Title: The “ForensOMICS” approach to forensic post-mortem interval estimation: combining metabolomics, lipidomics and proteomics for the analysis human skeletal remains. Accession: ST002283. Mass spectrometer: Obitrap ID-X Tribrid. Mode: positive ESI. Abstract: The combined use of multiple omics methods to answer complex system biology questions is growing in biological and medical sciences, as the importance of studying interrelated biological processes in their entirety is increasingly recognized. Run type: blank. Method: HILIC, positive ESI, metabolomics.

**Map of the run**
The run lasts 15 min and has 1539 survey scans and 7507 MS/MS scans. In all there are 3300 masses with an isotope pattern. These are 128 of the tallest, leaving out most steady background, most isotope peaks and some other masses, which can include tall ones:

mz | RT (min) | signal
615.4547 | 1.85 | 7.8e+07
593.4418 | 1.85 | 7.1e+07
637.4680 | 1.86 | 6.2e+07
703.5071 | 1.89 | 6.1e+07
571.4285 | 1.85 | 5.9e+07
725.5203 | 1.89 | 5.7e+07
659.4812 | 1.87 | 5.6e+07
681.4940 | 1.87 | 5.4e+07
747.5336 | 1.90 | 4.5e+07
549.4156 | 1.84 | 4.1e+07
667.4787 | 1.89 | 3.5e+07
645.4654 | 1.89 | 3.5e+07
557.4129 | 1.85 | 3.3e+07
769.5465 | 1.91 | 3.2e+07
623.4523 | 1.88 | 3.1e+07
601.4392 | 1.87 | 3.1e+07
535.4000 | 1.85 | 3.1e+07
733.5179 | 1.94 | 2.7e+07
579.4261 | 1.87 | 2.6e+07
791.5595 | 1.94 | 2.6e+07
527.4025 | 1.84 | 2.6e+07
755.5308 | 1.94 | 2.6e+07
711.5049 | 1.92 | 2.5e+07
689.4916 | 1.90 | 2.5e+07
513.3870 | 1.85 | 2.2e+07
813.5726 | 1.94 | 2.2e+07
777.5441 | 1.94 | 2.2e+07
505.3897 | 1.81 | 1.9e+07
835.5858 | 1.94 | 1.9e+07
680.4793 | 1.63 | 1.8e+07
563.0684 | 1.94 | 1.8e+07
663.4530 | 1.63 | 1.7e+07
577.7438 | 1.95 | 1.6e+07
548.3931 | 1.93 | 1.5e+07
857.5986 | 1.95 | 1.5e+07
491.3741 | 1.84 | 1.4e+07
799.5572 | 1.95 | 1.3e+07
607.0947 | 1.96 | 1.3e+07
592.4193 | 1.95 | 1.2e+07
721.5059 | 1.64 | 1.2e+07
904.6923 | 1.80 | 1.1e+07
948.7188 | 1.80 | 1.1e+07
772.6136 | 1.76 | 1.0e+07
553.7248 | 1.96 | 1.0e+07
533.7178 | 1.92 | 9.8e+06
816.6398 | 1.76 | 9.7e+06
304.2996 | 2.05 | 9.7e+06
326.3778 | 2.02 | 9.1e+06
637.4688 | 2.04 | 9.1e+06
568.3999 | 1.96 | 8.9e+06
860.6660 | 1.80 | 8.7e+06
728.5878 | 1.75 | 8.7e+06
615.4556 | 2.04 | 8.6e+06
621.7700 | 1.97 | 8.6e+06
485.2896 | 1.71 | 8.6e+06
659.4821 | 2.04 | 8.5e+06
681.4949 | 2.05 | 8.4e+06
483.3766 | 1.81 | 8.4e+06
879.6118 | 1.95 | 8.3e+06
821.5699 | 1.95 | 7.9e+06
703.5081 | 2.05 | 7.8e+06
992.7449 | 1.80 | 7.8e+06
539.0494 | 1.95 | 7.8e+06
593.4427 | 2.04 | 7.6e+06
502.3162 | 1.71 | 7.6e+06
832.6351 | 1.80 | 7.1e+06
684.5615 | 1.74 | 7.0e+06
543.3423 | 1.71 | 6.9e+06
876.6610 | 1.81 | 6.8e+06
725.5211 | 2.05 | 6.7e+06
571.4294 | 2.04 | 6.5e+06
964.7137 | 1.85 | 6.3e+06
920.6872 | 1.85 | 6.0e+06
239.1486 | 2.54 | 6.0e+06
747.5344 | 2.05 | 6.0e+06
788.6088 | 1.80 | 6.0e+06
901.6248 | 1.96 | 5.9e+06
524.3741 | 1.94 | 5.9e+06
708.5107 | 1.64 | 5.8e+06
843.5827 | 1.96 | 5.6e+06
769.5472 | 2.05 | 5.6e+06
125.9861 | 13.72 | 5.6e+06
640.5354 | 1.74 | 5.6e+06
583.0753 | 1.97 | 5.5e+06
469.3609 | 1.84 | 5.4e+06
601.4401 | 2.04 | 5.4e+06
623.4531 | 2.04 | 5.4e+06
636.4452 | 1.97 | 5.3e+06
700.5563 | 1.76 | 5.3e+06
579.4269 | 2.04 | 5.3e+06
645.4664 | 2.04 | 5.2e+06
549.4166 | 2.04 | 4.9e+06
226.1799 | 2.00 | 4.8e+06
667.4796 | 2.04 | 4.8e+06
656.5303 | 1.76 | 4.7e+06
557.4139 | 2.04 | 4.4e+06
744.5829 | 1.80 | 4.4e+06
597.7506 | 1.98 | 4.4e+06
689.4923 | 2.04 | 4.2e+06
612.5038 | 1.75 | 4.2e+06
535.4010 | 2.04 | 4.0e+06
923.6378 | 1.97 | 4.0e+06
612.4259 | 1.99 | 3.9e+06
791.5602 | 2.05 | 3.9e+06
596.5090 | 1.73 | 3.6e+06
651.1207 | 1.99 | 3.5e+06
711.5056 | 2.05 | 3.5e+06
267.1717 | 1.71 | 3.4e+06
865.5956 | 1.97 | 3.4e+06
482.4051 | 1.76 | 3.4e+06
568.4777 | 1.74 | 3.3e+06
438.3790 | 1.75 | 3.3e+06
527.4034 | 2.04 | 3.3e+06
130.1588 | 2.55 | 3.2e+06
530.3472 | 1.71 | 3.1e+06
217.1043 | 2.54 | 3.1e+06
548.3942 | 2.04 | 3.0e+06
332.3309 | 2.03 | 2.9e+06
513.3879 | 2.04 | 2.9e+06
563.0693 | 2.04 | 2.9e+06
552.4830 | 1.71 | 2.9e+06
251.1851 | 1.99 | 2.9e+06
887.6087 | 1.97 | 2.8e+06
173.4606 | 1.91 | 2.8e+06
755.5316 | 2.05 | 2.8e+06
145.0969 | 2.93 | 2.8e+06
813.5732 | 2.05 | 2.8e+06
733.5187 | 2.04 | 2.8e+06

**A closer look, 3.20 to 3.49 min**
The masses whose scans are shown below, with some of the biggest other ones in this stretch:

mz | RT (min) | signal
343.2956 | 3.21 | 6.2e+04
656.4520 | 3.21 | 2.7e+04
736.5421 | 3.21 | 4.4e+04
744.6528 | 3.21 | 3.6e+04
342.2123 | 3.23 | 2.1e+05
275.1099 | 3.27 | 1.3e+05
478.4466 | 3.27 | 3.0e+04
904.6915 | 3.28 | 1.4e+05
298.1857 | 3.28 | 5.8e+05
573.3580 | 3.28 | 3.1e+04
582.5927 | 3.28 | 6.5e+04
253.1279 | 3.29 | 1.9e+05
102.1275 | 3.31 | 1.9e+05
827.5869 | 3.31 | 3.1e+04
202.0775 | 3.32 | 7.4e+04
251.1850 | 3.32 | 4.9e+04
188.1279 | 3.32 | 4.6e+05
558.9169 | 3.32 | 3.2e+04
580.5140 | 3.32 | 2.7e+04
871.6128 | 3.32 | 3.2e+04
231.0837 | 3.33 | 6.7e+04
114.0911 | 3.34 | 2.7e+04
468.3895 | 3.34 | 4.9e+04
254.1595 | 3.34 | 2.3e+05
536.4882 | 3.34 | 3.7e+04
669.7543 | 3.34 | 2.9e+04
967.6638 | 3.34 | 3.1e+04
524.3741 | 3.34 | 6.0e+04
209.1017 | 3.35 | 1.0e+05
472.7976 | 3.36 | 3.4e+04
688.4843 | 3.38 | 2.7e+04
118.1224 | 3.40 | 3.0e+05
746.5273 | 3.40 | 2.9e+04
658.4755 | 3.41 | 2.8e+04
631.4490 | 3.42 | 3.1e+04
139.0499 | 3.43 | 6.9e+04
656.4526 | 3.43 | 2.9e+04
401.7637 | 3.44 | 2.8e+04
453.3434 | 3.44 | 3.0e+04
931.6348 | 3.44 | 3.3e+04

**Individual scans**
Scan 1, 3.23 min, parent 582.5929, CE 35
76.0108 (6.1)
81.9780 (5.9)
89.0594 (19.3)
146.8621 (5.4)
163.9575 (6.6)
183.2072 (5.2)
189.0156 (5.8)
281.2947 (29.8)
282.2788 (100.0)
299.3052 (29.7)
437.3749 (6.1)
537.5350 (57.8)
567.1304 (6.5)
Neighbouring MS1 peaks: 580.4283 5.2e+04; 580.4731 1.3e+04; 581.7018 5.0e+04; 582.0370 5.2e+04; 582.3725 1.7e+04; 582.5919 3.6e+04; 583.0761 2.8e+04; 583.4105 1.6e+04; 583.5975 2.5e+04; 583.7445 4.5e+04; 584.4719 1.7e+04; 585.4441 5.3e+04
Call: Tentatively N-[2-(hexadecanoylamino)ethyl]octadecanamide, CCCCCCCCCCCCCCCCCC(=O)NCCNC(=O)CCCCCCCCCCCCCCC or a related isomer (C36H72N2O2, [M+NH4]+). The spectrum may be mixed.
Annotated peaks:
  281.2947: C18H37N2+
  282.2788: C18H36NO+
  299.3052: C18H39N2O+
  537.5350: C34H69N2O2+

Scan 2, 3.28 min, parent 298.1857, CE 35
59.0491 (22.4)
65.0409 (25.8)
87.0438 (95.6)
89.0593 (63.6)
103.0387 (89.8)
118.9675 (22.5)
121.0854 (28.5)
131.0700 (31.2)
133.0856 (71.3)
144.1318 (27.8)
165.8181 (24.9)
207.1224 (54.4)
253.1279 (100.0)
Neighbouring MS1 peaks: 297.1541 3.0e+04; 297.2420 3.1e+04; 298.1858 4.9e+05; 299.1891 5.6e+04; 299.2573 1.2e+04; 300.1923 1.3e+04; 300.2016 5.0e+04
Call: C12H28NO7+; most likely C12H24O7 as [M+NH4]+. No structure assigned.
Structure candidates for C12H24O7 [M+NH4]+, most likely first:
  CCOC(=O)COCCOCCOCCOCCO, p=0.48
  other, p=0.52
Annotated peaks:
  59.0491: C3H7O+
  87.0438: C4H7O2+
  89.0593: C4H9O2+
  103.0387: C4H7O3+
  121.0854: C5H13O3+
  131.0700: C6H11O3+
  133.0856: C6H13O3+
  207.1224: C9H19O5+
  253.1279: C10H21O7+

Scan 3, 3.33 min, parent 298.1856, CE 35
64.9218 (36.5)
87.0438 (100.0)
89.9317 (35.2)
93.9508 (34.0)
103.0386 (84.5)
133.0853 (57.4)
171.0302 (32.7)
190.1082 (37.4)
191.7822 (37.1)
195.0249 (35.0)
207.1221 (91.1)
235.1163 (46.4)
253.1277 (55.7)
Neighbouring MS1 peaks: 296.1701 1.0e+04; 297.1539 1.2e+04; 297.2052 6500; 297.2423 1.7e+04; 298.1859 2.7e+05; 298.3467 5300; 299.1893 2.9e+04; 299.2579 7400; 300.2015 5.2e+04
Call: C12H28NO7+; most likely C12H24O7 as [M+NH4]+. No structure assigned. A better scan would help confirm this.
Structure candidates for C12H24O7 [M+NH4]+, most likely first:
  CCOC(=O)COCCOCCOCCOCCO, p=0.43
  other, p=0.57
Annotated peaks:
  87.0438: C4H7O2+
  103.0386: C4H7O3+
  133.0853: C6H13O3+
  207.1221: C9H19O5+
  235.1163: C10H19O6+
  253.1277: C10H21O7+

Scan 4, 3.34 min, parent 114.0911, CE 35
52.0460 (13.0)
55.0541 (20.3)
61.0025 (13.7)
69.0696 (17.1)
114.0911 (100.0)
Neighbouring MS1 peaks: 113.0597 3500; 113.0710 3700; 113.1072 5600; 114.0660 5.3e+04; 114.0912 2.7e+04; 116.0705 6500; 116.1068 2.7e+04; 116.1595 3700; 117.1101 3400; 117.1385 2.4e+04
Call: The ion is C6H12NO+.
Annotated peaks:
  55.0541: C4H7+
  69.0696: C5H9+
  114.0911: C6H12NO+ (precursor)

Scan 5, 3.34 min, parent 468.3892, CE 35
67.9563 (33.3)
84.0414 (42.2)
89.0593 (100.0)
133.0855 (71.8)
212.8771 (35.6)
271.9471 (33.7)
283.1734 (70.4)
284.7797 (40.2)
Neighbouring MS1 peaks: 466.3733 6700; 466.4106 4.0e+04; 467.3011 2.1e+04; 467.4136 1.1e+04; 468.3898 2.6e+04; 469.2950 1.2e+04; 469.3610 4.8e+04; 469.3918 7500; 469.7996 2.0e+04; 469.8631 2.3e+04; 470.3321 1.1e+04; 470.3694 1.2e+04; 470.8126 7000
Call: Tentative composition C24H54NO7+.
Structure candidates for C24H50O7 [M+NH4]+, most likely first:
  Hexaethylene glycol monododecyl ether, CCCCCCCCCCCCOCCOCCOCCOCCOCCOCCO, p=0.36
  other, p=0.64
Annotated peaks:
  283.1734: C12H27O7+

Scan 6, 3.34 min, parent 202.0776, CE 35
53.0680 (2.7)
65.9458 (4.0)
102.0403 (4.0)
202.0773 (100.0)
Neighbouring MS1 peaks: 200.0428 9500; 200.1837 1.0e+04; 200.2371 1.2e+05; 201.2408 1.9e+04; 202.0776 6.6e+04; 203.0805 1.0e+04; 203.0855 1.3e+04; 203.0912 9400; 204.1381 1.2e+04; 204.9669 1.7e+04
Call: Reads as inorganic or metal-containing ion. A better scan would help confirm this.

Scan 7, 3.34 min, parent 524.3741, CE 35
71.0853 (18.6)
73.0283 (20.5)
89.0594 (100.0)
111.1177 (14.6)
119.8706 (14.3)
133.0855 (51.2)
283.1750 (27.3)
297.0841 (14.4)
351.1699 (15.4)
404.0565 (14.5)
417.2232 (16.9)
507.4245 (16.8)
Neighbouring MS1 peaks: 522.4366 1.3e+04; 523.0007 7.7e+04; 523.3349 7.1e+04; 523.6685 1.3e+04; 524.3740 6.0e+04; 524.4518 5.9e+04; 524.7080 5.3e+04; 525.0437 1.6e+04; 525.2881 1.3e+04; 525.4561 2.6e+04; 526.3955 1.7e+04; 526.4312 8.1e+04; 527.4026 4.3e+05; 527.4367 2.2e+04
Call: No formula scored well. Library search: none. The spectrum may be mixed.

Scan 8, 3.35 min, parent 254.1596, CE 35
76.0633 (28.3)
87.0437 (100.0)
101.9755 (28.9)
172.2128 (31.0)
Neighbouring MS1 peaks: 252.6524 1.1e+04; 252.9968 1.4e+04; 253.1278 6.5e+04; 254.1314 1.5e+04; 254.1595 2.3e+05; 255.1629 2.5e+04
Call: Tentative composition C10H24NO6+. A better scan would help confirm this.
Annotated peaks:
  87.0437: C4H7O2+

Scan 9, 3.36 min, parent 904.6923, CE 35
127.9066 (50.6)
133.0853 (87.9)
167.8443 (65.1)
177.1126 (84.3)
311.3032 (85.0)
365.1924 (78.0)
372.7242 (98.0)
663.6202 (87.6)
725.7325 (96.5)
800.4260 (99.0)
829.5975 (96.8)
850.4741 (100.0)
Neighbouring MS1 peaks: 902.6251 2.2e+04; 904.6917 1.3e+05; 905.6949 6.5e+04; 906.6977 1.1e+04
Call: Tentative composition C46H98NO15+. A better scan would help confirm this. Some main peaks are unassigned, so the spectrum may be mixed.

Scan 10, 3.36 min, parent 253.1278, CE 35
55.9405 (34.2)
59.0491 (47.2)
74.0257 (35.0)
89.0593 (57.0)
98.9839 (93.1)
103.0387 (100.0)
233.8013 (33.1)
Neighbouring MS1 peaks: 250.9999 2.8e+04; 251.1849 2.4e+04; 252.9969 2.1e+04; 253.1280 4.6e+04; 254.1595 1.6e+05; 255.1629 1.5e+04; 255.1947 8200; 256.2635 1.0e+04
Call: Comes out with scan 2, which has this ion among its fragments, so it may be a piece broken off in the ion source. Going by this scan only: C10H21O7+; most likely C10H20O7 as [M+H]+. No structure assigned. A better scan would help confirm this.
Structure candidates for C10H20O7 [M+H]+, most likely first:
  O=C(CO)OCCOCCOCCOCCO, p=0.14
  other, p=0.86
Annotated peaks:
  59.0491: C3H7O+
  89.0593: C4H9O2+
  103.0387: C4H7O3+

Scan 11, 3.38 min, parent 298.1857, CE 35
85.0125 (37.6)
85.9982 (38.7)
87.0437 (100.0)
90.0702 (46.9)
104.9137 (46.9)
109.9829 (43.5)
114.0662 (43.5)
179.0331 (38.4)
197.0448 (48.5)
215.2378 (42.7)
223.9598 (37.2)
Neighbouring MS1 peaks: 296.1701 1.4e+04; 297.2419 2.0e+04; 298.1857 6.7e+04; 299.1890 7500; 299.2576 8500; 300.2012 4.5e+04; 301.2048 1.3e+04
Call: The ion is C12H28NO7+. A better scan would help confirm this.

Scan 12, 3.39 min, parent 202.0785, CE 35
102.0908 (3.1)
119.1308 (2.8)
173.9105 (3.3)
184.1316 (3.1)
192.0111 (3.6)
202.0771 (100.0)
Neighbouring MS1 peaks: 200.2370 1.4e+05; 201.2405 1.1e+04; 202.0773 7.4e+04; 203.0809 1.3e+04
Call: Reads as inorganic or metal-containing ion. A better scan would help confirm this.

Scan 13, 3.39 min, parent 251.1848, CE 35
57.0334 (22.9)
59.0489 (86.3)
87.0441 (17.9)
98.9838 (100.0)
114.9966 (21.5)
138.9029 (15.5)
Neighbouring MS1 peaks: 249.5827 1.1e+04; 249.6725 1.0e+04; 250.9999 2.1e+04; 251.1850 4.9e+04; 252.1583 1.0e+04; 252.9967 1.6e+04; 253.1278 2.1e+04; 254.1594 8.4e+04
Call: C12H27O5+; most likely C12H26O5 as [M+H]+. No structure assigned. Some main peaks are unassigned, so the spectrum may be mixed.

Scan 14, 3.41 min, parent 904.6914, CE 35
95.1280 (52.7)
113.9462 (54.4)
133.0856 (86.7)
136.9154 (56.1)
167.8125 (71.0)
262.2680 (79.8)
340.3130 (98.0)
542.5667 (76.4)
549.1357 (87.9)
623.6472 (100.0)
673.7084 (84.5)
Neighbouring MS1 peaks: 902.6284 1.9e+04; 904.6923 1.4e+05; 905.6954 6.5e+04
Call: Tentative composition C46H98NO15+. A better scan would help confirm this.

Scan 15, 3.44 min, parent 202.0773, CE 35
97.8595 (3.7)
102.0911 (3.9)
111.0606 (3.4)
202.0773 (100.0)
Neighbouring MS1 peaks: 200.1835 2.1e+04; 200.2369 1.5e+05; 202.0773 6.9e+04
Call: Reads as inorganic or metal-containing ion. A better scan would help confirm this.

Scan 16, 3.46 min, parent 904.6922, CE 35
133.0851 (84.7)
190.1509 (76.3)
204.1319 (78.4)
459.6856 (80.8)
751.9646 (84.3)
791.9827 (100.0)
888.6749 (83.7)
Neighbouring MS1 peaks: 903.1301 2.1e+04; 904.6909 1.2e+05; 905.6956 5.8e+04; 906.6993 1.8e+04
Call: Tentative composition C46H98NO15+. A better scan would help confirm this. Some main peaks are unassigned, so the spectrum may be mixed.

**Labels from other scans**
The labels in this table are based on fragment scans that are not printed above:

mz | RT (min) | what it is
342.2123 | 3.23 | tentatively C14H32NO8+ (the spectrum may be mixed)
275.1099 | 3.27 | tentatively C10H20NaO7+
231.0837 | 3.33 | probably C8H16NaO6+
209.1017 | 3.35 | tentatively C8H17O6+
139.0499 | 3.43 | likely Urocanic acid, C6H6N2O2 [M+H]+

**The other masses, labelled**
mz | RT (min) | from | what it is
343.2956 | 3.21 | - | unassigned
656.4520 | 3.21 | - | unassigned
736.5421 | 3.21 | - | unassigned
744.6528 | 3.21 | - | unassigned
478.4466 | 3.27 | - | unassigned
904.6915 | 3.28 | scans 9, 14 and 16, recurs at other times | tentatively C46H98NO15+ (the spectrum may be mixed) (perhaps background, or a peak's tail)
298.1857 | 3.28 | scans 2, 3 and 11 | probably C12H24O7 [M+NH4]+
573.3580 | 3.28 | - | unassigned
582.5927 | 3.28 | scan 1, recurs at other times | tentatively N-[2-(hexadecanoylamino)ethyl]octadecanamide or an isomer, C36H72N2O2 [M+NH4]+ (the spectrum may be mixed), usually a lab contaminant (perhaps background, or a peak's tail)
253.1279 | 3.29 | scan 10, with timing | C10H21O7+, probably an in-source fragment of the molecule that gives 298.1857 (C12H24O7)
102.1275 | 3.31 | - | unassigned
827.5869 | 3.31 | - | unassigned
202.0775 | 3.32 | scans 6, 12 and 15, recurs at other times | probably an inorganic or metal-containing ion (perhaps background, or a peak's tail)
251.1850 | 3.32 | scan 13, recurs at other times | probably C12H26O5 [M+H]+ (the spectrum may be mixed) (perhaps background, or a peak's tail)
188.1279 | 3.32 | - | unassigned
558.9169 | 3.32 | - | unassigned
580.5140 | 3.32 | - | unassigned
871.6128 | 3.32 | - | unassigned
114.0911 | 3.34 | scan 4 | C6H12NO+
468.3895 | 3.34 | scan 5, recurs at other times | tentatively C24H54NO7+ (perhaps background, or a peak's tail)
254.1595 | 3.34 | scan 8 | tentatively C10H24NO6+
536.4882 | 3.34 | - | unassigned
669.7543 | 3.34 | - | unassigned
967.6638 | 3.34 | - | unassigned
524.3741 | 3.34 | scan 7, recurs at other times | unassigned (perhaps background, or a peak's tail)
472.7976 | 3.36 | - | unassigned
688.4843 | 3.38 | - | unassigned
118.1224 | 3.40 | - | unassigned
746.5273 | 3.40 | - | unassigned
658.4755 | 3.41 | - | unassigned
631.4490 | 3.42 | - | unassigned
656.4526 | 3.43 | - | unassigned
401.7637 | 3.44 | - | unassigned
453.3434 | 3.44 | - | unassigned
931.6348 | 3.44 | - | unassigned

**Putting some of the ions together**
- At 3.28 min, 2 masses probably come from one molecule, C12H24O7: 298.1857 [M+NH4]+ and 253.1279 fragment.